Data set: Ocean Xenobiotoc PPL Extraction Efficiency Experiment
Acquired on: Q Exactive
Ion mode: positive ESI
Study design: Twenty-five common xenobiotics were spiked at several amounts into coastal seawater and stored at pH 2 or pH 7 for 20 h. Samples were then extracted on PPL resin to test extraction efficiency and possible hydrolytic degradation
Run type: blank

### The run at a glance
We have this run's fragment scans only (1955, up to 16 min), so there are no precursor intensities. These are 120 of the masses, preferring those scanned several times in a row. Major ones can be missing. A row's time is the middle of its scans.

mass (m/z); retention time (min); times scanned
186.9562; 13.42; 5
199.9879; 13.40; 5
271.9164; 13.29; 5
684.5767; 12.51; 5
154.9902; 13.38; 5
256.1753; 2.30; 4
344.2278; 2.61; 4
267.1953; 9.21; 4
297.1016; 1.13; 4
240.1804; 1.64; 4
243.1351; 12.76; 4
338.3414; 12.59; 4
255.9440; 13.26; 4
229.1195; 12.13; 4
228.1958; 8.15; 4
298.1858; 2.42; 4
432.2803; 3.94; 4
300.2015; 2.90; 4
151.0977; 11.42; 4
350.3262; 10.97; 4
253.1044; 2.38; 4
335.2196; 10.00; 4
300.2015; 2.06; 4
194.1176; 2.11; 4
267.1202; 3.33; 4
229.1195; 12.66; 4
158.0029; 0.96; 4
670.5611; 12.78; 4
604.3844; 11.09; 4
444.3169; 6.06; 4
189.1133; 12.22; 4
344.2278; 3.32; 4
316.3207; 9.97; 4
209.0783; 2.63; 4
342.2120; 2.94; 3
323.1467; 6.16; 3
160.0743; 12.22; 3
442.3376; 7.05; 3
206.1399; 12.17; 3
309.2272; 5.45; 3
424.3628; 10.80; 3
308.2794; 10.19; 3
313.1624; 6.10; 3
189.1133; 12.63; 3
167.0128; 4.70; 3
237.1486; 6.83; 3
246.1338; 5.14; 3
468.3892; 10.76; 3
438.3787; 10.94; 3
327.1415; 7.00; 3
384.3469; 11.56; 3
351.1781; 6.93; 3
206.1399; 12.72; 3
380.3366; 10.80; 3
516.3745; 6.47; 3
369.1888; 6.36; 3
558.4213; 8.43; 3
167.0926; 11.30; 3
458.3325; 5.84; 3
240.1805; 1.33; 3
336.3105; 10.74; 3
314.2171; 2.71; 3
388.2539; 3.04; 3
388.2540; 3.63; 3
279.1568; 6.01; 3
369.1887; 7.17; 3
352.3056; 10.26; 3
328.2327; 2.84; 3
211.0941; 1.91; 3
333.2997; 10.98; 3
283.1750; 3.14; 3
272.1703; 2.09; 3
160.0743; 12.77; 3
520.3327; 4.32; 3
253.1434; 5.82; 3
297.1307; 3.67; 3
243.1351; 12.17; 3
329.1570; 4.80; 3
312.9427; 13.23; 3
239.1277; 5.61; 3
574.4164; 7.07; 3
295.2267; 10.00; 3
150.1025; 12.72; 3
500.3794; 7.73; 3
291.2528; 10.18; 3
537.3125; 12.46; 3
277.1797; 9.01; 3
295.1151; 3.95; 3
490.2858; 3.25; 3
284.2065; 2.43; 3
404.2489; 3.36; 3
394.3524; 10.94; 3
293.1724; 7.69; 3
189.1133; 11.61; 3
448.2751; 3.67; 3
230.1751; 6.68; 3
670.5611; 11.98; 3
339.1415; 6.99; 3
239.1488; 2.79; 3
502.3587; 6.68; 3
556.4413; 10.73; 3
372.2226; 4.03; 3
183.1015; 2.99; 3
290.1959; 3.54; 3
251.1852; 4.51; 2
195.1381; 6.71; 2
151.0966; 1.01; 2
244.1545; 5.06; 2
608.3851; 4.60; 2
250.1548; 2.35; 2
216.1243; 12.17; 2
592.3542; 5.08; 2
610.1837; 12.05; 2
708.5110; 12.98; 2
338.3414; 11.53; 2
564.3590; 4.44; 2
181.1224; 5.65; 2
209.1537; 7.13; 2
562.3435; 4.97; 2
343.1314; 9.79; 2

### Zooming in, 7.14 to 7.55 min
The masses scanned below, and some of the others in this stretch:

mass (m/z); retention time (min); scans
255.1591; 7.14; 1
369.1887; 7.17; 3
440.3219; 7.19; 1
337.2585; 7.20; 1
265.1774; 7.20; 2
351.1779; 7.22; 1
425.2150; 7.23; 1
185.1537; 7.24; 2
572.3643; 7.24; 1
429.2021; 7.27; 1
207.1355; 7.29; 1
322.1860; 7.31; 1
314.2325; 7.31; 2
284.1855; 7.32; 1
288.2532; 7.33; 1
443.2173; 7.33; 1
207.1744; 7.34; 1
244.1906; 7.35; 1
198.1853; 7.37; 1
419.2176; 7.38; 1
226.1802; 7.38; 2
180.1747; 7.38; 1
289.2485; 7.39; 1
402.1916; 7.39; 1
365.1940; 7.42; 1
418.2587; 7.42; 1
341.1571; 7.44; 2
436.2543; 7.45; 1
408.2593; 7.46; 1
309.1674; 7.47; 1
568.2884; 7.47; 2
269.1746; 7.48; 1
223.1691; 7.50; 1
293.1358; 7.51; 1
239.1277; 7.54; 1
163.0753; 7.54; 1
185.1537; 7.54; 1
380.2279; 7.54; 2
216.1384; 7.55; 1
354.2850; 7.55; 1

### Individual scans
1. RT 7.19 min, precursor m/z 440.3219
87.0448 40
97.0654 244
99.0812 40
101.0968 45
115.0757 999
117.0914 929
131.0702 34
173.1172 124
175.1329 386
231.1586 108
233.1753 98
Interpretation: Ion C21H46NO8+, likely [M+NH4]+ of C21H42O8; structure open. Estimated probability 0.97. Class: Organooxygen compounds.
Chance of each structure for C21H42O8 [M+NH4]+: CC(O)COC(C)COC(C)COC(C)COC(C)COC(C)COCC1CO1 (in silico) 13% | not listed 87%
Peak formulas, by exact mass: 233.1753 C12H25O4+ | 175.1329 C9H19O3+ | 173.1172 C9H17O3+ | 117.0914 C6H13O2+ | 115.0757 C6H11O2+ | 101.0968 C6H13O+ | 97.0654 C6H9O+ | 87.0448 C4H7O2+

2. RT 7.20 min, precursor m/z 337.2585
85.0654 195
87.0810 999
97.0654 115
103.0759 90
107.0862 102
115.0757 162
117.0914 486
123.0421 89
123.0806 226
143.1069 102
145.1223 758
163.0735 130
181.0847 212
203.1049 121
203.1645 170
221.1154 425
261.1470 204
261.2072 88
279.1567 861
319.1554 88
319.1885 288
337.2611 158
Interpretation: Ion C17H37O6+, likely [M+H]+ of C17H36O6; structure open. Estimated probability 0.96.
Chance of each structure for C17H36O6 [M+H]+: CCOCC(C)OCC(C)OCC(C)OCC(C)OCC(C)O 8% | CCOC(C)COC(C)COC(C)COC(C)COC(C)CO 3% | not listed 89%
Peak formulas, by exact mass: 337.2611 precursor | 261.2072 C14H29O4+ | 203.1645 C11H23O3+ | 145.1223 C8H17O2+ | 143.1069 C8H15O2+ | 117.0914 C6H13O2+ | 115.0757 C6H11O2+ | 107.0862 C8H11+ | 103.0759 C5H11O2+ | 97.0654 C6H9O+ | 87.0810 C5H11O+ | 85.0654 C5H9O+

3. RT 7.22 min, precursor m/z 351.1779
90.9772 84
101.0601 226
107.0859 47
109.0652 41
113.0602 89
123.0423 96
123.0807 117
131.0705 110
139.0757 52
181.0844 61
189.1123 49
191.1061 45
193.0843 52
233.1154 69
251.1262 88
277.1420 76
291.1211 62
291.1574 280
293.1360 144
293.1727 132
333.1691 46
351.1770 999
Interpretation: Tentative composition C17H28NaO6+. Estimated probability 0.64.
Peak formulas, by exact mass: 351.1770 precursor | 333.1691 C17H26NaO5+ | 293.1727 C15H26NaO4+ | 293.1360 C14H22NaO5+ | 291.1574 C15H24NaO4+ | 291.1211 C14H20NaO5+ | 277.1420 C14H22NaO4+ | 251.1262 C12H20NaO4+ | 233.1154 C12H18NaO3+ | 193.0843 C9H14NaO3+ | 189.1123 C9H17O4+ | 181.0844 C8H14NaO3+ | 139.0757 C8H11O2+ | 131.0705 C6H11O3+ | 123.0423 C5H8NaO2+ | 113.0602 C6H9O2+ | 109.0652 C7H9O+ | 107.0859 C8H11+ | 101.0601 C5H9O2+

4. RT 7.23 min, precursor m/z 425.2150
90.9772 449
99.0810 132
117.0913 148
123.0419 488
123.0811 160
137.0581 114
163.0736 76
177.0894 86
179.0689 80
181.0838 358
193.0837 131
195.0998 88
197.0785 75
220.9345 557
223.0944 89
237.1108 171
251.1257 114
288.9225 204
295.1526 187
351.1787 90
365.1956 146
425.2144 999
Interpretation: Ion C20H34NaO8+, likely [M+Na]+ of C20H34O8; structure open. Estimated probability 0.89.
Peak formulas, by exact mass: 425.2144 precursor | 365.1956 C18H30NaO6+ | 351.1787 C17H28NaO6+ | 295.1526 C14H24NaO5+ | 251.1257 C12H20NaO4+ | 237.1108 C11H18NaO4+ | 223.0944 C10H16NaO4+ | 197.0785 C8H14NaO4+ | 195.0998 C9H16NaO3+ | 193.0837 C9H14NaO3+ | 181.0838 C8H14NaO3+ | 179.0689 C8H12NaO3+ | 177.0894 C9H14NaO2+ | 163.0736 C8H12NaO2+ | 137.0581 C6H10NaO2+ | 123.0419 C5H8NaO2+ | 117.0913 C6H13O2+ | 99.0810 C6H11O+

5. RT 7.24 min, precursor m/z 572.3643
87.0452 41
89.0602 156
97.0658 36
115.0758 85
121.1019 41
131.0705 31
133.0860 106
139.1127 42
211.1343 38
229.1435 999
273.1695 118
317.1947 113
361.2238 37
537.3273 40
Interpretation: Tentatively O=C(CCCCCCCCC(=O)OCCOCCOCCOCCO)OCCOCCOCCOCCO (C26H50O12, [M+NH4]+). Estimated probability 0.66.
Chance of each structure for C26H50O12 [M+NH4]+: O=C(CCCCCCCCC(=O)OCCOCCOCCOCCO)OCCOCCOCCOCCO 66% | not listed 34%
Peak formulas, by exact mass: 273.1695 C14H25O5+ | 229.1435 C12H21O4+ | 139.1127 C9H15O+ | 133.0860 C6H13O3+ | 121.1019 C9H13+ | 115.0758 C6H11O2+ | 89.0602 C4H9O2+ | 87.0452 C4H7O2+

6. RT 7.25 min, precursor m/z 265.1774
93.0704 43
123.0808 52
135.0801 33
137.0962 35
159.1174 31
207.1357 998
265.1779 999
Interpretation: Tentative composition C14H26NaO3+. Estimated probability 0.82.
Peak formulas, by exact mass: 265.1779 precursor | 207.1357 C11H20NaO2+ | 93.0704 C7H9+

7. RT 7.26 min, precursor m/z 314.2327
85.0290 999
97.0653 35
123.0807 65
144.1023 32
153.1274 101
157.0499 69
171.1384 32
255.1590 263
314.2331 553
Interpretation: CAR 10:1, C17H31NO4, [M+H]+; acylcarnitine by its class-specific fragments. Double-bond position and branching are not determined.
Peak formulas, by exact mass: 314.2331 precursor | 255.1590 C14H23O4+ | 157.0499 C7H9O4+ | 153.1274 C10H17O+ | 85.0290 C4H5O2+

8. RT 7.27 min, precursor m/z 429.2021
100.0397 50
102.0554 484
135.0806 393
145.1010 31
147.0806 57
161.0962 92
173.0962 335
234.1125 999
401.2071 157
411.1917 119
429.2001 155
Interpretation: Ion C23H29N2O6+, likely [M+H]+ of C23H28N2O6; structure open. Estimated probability 0.83.
Chance of each structure for C23H28N2O6 [M+H]+: CC(C)(c1ccc(OCC(O)CNC=O)cc1)c1ccc(OCC2CNC(=O)O2)cc1 (in silico) 15% | not listed 85%
Peak formulas, by exact mass: 429.2001 precursor | 411.1917 C23H27N2O5+ | 401.2071 C22H29N2O5+ | 234.1125 C13H16NO3+ | 173.0962 C12H13O+ | 161.0962 C11H13O+ | 147.0806 C10H11O+ | 135.0806 C9H11O+ | 102.0554 C4H8NO2+ | 100.0397 C4H6NO2+

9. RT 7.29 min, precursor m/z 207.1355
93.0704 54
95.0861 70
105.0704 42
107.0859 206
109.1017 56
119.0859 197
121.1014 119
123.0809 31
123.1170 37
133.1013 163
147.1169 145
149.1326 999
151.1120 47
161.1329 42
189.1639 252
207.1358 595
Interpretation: Ion C11H20NaO2+, likely [M+Na]+ of C11H20O2; structure open. Another ion of the same compound would help confirm this. Estimated probability 0.89.
Peak formulas, by exact mass: 207.1358 precursor | 151.1120 C10H15O+ | 149.1326 C11H17+ | 147.1169 C11H15+ | 133.1013 C10H13+ | 121.1014 C9H13+ | 119.0859 C9H11+ | 109.1017 C8H13+ | 107.0859 C8H11+ | 105.0704 C8H9+ | 95.0861 C7H11+ | 93.0704 C7H9+

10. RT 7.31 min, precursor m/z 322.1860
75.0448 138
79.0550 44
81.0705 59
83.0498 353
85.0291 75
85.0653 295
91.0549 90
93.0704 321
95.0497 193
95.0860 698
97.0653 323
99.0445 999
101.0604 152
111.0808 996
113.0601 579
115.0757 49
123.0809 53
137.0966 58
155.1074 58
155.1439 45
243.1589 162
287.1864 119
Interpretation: Ion C14H28NO7+, likely [M+NH4]+ of C14H24O7; structure open. Estimated probability 0.75.
Peak formulas, by exact mass: 243.1589 C13H23O4+ | 155.1439 C10H19O+ | 155.1074 C9H15O2+ | 137.0966 C9H13O+ | 115.0757 C6H11O2+ | 113.0601 C6H9O2+ | 111.0808 C7H11O+ | 101.0604 C5H9O2+ | 99.0445 C5H7O2+ | 97.0653 C6H9O+ | 95.0860 C7H11+ | 95.0497 C6H7O+ | 93.0704 C7H9+ | 91.0549 C7H7+ | 85.0653 C5H9O+ | 85.0291 C4H5O2+ | 83.0498 C5H7O+ | 81.0705 C6H9+ | 79.0550 C6H7+ | 75.0448 C3H7O2+

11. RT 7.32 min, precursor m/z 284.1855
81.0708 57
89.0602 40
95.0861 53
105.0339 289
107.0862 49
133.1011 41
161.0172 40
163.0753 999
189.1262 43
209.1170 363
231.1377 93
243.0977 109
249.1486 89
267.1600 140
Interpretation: Composition C15H26NO4+; not identified further. A better scan would help confirm this. Some main peaks are unassigned, so the spectrum may be mixed.

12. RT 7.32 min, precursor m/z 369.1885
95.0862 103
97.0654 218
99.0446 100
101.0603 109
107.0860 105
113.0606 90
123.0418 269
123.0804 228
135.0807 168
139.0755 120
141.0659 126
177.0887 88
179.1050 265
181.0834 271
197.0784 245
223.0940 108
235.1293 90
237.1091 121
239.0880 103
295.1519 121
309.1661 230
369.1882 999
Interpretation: Ion C17H30NaO7+, likely [M+Na]+ of C17H30O7; structure open. A better scan would help confirm this. Estimated probability 0.79.
Peak formulas, by exact mass: 369.1882 precursor | 295.1519 C14H24NaO5+ | 223.0940 C10H16NaO4+ | 197.0784 C8H14NaO4+ | 181.0834 C8H14NaO3+ | 179.1050 C9H16NaO2+ | 177.0887 C9H14NaO2+ | 139.0755 C8H11O2+ | 135.0807 C9H11O+ | 123.0418 C5H8NaO2+ | 113.0606 C6H9O2+ | 107.0860 C8H11+ | 101.0603 C5H9O2+ | 99.0446 C5H7O2+ | 97.0654 C6H9O+ | 95.0862 C7H11+

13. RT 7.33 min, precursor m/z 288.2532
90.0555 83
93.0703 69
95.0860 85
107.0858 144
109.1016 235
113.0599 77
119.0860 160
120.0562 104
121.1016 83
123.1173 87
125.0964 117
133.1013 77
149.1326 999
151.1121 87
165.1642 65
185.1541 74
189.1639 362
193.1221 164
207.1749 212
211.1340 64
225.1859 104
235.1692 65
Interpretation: Ion C16H34NO3+, likely [M+NH4]+ of C16H30O3; structure open. Estimated probability 0.95.
Peak formulas, by exact mass: 225.1859 C14H25O2+ | 207.1749 C14H23O+ | 189.1639 C14H21+ | 185.1541 C11H21O2+ | 151.1121 C10H15O+ | 149.1326 C11H17+ | 133.1013 C10H13+ | 125.0964 C8H13O+ | 123.1173 C9H15+ | 121.1016 C9H13+ | 119.0860 C9H11+ | 113.0599 C6H9O2+ | 109.1016 C8H13+ | 107.0858 C8H11+ | 95.0860 C7H11+ | 93.0703 C7H9+

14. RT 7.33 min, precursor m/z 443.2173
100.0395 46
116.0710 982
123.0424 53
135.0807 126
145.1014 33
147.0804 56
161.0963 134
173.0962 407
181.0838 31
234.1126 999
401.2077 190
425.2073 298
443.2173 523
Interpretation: Composition C24H31N2O6+; not identified further. Estimated probability 0.99. Class: Benzene and substituted derivatives.
Peak formulas, by exact mass: 443.2173 precursor | 425.2073 C24H29N2O5+ | 401.2077 C22H29N2O5+ | 234.1126 C13H16NO3+ | 173.0962 C12H13O+ | 161.0963 C11H13O+ | 147.0804 C10H11O+ | 135.0807 C9H11O+ | 116.0710 C5H10NO2+ | 100.0395 C4H6NO2+

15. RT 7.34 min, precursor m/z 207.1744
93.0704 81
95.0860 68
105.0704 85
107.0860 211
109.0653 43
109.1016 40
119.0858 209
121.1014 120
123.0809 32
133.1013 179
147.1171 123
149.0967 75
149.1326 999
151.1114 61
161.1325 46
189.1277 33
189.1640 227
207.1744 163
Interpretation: Composition C14H23O+; not identified further. Estimated probability 1.00.
Peak formulas, by exact mass: 207.1744 precursor | 189.1640 C14H21+ | 161.1325 C12H17+ | 151.1114 C10H15O+ | 149.1326 C11H17+ | 149.0967 C10H13O+ | 147.1171 C11H15+ | 133.1013 C10H13+ | 121.1014 C9H13+ | 119.0858 C9H11+ | 109.0653 C7H9O+ | 107.0860 C8H11+ | 105.0704 C8H9+ | 95.0860 C7H11+ | 93.0704 C7H9+

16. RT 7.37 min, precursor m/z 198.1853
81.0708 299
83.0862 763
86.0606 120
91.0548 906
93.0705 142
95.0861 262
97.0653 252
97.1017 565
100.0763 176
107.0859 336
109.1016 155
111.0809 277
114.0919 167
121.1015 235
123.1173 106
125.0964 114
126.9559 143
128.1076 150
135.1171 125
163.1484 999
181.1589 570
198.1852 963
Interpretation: Composition C12H24NO+; not identified further. Estimated probability 1.00.
Peak formulas, by exact mass: 198.1852 precursor | 181.1589 C12H21O+ | 163.1484 C12H19+ | 135.1171 C10H15+ | 128.1076 C7H14NO+ | 125.0964 C8H13O+ | 123.1173 C9H15+ | 121.1015 C9H13+ | 114.0919 C6H12NO+ | 111.0809 C7H11O+ | 109.1016 C8H13+ | 107.0859 C8H11+ | 100.0763 C5H10NO+ | 97.1017 C7H13+ | 97.0653 C6H9O+ | 95.0861 C7H11+ | 93.0705 C7H9+ | 91.0548 C7H7+ | 86.0606 C4H8NO+ | 83.0862 C6H11+ | 81.0708 C6H9+

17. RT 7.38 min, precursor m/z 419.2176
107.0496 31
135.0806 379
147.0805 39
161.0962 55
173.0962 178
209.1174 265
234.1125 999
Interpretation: Ion C22H31N2O6+, likely [M+NH4]+ of C22H27NO6; structure open. Estimated probability 0.99.
Chance of each structure for C22H27NO6 [M+NH4]+: CC(C)(c1ccc(OCC(O)CO)cc1)c1ccc(OCC2CNC(=O)O2)cc1 (in silico) 19% | not listed 81%
Peak formulas, by exact mass: 234.1125 C13H16NO3+ | 209.1174 C12H17O3+ | 173.0962 C12H13O+ | 161.0962 C11H13O+ | 135.0806 C9H11O+

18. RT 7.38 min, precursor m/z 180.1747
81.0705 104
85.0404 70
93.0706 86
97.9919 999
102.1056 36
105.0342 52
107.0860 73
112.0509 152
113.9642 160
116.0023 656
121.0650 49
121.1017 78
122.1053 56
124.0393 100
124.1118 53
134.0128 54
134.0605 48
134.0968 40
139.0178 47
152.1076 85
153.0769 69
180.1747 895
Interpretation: Tentative composition C12H22N+. May be an in-source fragment. Some main peaks are unassigned, so the spectrum may be mixed.

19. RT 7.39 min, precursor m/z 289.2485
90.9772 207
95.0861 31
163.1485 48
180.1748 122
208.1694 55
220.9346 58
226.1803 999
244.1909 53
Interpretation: Tentative composition C15H33N2O3+. Estimated probability 0.61.
Peak formulas, by exact mass: 244.1909 C13H26NO3+ | 226.1803 C13H24NO2+ | 208.1694 C13H22NO+ | 180.1748 C12H22N+ | 163.1485 C12H19+

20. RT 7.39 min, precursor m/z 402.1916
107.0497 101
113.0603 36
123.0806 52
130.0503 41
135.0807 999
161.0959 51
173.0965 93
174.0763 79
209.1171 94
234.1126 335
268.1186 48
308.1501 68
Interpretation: Appears at about the same time as scan 17, and the two masses fit one molecule, C22H27NO6, as [M+NH4]+ there and [M+H]+ here. The ion is then C22H28NO6+.
Peak formulas, by exact mass: 308.1501 C16H22NO5+ | 268.1186 C13H18NO5+ | 234.1126 C13H16NO3+ | 209.1171 C12H17O3+ | 174.0763 C7H12NO4+ | 173.0965 C12H13O+ | 161.0959 C11H13O+ | 135.0807 C9H11O+ | 130.0503 C5H8NO3+ | 107.0497 C7H7O+

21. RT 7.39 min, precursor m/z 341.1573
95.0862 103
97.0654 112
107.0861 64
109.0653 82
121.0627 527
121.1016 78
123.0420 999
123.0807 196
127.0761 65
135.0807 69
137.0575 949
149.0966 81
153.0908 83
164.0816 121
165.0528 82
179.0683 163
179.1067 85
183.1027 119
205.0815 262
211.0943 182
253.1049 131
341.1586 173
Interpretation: Tentative composition C15H26NaO7+. Estimated probability 0.70.
Peak formulas, by exact mass: 341.1586 precursor | 253.1049 C11H18NaO5+ | 211.0943 C9H16NaO4+ | 183.1027 C10H15O3+ | 179.1067 C11H15O2+ | 179.0683 C8H12NaO3+ | 165.0528 C7H10NaO3+ | 153.0908 C9H13O2+ | 149.0966 C10H13O+ | 137.0575 C6H10NaO2+ | 135.0807 C9H11O+ | 127.0761 C7H11O2+ | 123.0420 C5H8NaO2+ | 121.1016 C9H13+ | 121.0627 C6H10NaO+ | 109.0653 C7H9O+ | 107.0861 C8H11+ | 97.0654 C6H9O+ | 95.0862 C7H11+

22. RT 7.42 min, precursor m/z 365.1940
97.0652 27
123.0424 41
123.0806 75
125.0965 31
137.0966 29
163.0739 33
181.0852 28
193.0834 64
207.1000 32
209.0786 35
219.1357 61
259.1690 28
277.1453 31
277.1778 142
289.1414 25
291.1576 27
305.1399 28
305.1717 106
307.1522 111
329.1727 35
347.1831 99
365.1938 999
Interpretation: Ion C18H30NaO6+, likely [M+Na]+ of C18H30O6; structure open. Estimated probability 0.79.
Peak formulas, by exact mass: 365.1938 precursor | 347.1831 C18H28NaO5+ | 307.1522 C15H24NaO5+ | 291.1576 C15H24NaO4+ | 289.1414 C15H22NaO4+ | 277.1778 C15H26NaO3+ | 277.1453 C16H21O4+ | 259.1690 C17H23O2+ | 219.1357 C12H20NaO2+ | 209.0786 C9H14NaO4+ | 207.1000 C10H16NaO3+ | 193.0834 C9H14NaO3+ | 163.0739 C8H12NaO2+ | 137.0966 C9H13O+ | 125.0965 C8H13O+ | 123.0424 C5H8NaO2+ | 97.0652 C6H9O+

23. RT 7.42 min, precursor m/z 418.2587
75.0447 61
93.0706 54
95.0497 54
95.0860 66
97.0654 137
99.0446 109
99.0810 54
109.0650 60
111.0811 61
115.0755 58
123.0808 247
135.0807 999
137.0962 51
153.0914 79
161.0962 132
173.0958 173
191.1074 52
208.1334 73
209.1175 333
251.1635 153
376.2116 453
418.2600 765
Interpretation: Ion C24H36NO5+, likely [M+H]+ of C24H35NO5; structure open. Estimated probability 0.93.
Chance of each structure for C24H35NO5 [M+H]+: CC(C)OCC(O)COc1ccc(C(C)(C)c2ccc(OCC(O)CN)cc2)cc1 (in silico) 14% | not listed 86%
Peak formulas, by exact mass: 418.2600 precursor | 376.2116 C21H30NO5+ | 209.1175 C12H17O3+ | 208.1334 C12H18NO2+ | 191.1074 C12H15O2+ | 173.0958 C12H13O+ | 161.0962 C11H13O+ | 153.0914 C9H13O2+ | 137.0962 C9H13O+ | 135.0807 C9H11O+ | 115.0755 C6H11O2+ | 111.0811 C7H11O+ | 109.0650 C7H9O+ | 99.0810 C6H11O+ | 99.0446 C5H7O2+ | 97.0654 C6H9O+ | 95.0860 C7H11+ | 95.0497 C6H7O+ | 93.0706 C7H9+ | 75.0447 C3H7O2+

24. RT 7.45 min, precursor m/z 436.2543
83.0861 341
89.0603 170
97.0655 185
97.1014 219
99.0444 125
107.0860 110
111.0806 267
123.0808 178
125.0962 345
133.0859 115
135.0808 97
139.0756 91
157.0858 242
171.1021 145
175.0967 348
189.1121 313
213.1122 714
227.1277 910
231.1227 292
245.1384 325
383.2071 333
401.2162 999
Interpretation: Tentative composition C20H38NO9+. Estimated probability 0.85.
Peak formulas, by exact mass: 383.2071 C20H31O7+ | 245.1384 C12H21O5+ | 231.1227 C11H19O5+ | 227.1277 C12H19O4+ | 213.1122 C11H17O4+ | 189.1121 C9H17O4+ | 175.0967 C8H15O4+ | 171.1021 C9H15O3+ | 157.0858 C8H13O3+ | 139.0756 C8H11O2+ | 135.0808 C9H11O+ | 133.0859 C6H13O3+ | 125.0962 C8H13O+ | 111.0806 C7H11O+ | 107.0860 C8H11+ | 99.0444 C5H7O2+ | 97.1014 C7H13+ | 97.0655 C6H9O+ | 89.0603 C4H9O2+ | 83.0861 C6H11+

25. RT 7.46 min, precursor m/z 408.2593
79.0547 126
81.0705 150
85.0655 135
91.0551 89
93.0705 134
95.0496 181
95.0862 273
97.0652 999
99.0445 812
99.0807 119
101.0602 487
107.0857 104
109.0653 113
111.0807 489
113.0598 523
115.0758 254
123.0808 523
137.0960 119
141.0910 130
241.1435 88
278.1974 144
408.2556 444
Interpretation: Ion C19H38NO8+, likely [M+NH4]+ of C19H34O8; structure open. Estimated probability 0.92.
Peak formulas, by exact mass: 408.2556 precursor | 278.1974 C13H28NO5+ | 141.0910 C8H13O2+ | 137.0960 C9H13O+ | 115.0758 C6H11O2+ | 113.0598 C6H9O2+ | 111.0807 C7H11O+ | 109.0653 C7H9O+ | 107.0857 C8H11+ | 101.0602 C5H9O2+ | 99.0807 C6H11O+ | 99.0445 C5H7O2+ | 97.0652 C6H9O+ | 95.0862 C7H11+ | 95.0496 C6H7O+ | 93.0705 C7H9+ | 91.0551 C7H7+ | 85.0655 C5H9O+ | 81.0705 C6H9+ | 79.0547 C6H7+

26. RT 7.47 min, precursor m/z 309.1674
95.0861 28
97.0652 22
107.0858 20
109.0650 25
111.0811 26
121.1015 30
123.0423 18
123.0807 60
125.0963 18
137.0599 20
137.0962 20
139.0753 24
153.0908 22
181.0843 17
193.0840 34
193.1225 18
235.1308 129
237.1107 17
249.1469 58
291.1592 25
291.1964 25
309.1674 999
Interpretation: Ion C15H26NaO5+, likely [M+Na]+ of C15H26O5; structure open. Another ion of the same compound would help confirm this. Estimated probability 0.86.
Peak formulas, by exact mass: 309.1674 precursor | 249.1469 C13H22NaO3+ | 237.1107 C11H18NaO4+ | 235.1308 C12H20NaO3+ | 193.1225 C12H17O2+ | 193.0840 C9H14NaO3+ | 181.0843 C8H14NaO3+ | 153.0908 C9H13O2+ | 139.0753 C8H11O2+ | 137.0962 C9H13O+ | 137.0599 C8H9O2+ | 125.0963 C8H13O+ | 123.0423 C5H8NaO2+ | 121.1015 C9H13+ | 111.0811 C7H11O+ | 109.0650 C7H9O+ | 107.0858 C8H11+ | 97.0652 C6H9O+ | 95.0861 C7H11+

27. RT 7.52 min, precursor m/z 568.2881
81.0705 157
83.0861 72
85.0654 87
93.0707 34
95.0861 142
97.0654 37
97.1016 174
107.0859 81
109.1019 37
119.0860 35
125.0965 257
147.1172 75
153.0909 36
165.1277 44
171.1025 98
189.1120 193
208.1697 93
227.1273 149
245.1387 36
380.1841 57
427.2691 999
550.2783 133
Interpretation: Mass differences fit H2O to 550.2783. Tentative formulas, best first: C30H43NNaO8+ 0.54. If right, neutral C30H43NO8, [M+Na]+. If C30H43NNaO8+: fragments: 550.2783 C30H41NNaO7+, 380.1841 C21H27NNaO4+, 208.1697 C13H22NO+, 189.1120 C9H17O4+, 171.1025 C9H15O3+, 165.1277 C11H17O+, 147.1172 C11H15+, 125.0965 C8H13O+, 107.0859 C8H11+, 97.1016 C7H13+, 95.0861 C7H11+, 85.0654 C5H9O+, 83.0861 C6H11+, 81.0705 C6H9+.

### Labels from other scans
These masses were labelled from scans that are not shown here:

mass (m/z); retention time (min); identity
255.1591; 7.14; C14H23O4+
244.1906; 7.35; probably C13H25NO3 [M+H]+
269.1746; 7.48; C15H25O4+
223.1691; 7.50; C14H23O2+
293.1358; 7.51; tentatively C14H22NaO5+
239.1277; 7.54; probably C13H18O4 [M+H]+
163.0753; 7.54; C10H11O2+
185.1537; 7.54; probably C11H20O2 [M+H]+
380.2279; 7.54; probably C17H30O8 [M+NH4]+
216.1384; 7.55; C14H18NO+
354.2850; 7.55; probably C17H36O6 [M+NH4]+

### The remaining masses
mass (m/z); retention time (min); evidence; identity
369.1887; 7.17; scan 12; probably C17H30O7 [M+Na]+
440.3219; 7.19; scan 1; probably C21H42O8 [M+NH4]+
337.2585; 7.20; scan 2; probably C17H36O6 [M+H]+
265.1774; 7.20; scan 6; tentatively C14H26NaO3+
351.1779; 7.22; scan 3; tentatively C17H28NaO6+
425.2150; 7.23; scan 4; probably C20H34O8 [M+Na]+
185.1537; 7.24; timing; probably [M+H]+ of the molecule that gives 207.1355 (C11H20O2)
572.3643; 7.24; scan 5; tentatively O=C(CCCCCCCCC(=O)OCCOCCOCCOCCO)OCCOCCOCCOCCO, C26H50O12 [M+NH4]+, usually a lab contaminant
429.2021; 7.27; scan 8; probably C23H28N2O6 [M+H]+
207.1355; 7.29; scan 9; probably C11H20O2 [M+Na]+
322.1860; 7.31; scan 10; probably C14H24O7 [M+NH4]+
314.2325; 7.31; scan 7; CAR 10:1, C17H31NO4 [M+H]+
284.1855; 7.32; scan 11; probably C15H26NO4+ (the spectrum may be mixed)
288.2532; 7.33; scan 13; probably C16H30O3 [M+NH4]+
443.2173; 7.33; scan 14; C24H31N2O6+
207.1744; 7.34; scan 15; C14H23O+
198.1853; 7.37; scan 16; C12H24NO+
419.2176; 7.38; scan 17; probably C22H27NO6 [M+NH4]+
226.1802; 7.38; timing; probably [M+H-H2O]+ of the molecule that gives 244.1906 (C13H25NO3)
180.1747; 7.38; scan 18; tentatively C12H22N+ (the spectrum may be mixed)
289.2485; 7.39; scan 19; tentatively C15H33N2O3+
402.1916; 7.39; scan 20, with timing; probably [M+H]+ of the molecule that gives 419.2176 (C22H27NO6)
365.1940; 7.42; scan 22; probably C18H30O6 [M+Na]+
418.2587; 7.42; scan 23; probably C24H35NO5 [M+H]+
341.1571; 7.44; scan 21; tentatively C15H26NaO7+
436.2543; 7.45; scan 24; tentatively C20H38NO9+
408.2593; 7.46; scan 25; probably C19H34O8 [M+NH4]+
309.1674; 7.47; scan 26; probably C15H26O5 [M+Na]+
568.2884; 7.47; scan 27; unknown

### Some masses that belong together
- At 7.29 min, 2 masses probably come from one molecule, C11H20O2: 207.1355 [M+Na]+ and 185.1537 [M+H]+.
- At 7.35 min, 2 masses probably come from one molecule, C13H25NO3: 244.1906 [M+H]+ and 226.1802 [M+H-H2O]+.
- At 7.38 min, 2 masses probably come from one molecule, C22H27NO6: 419.2176 [M+NH4]+ and 402.1916 [M+H]+.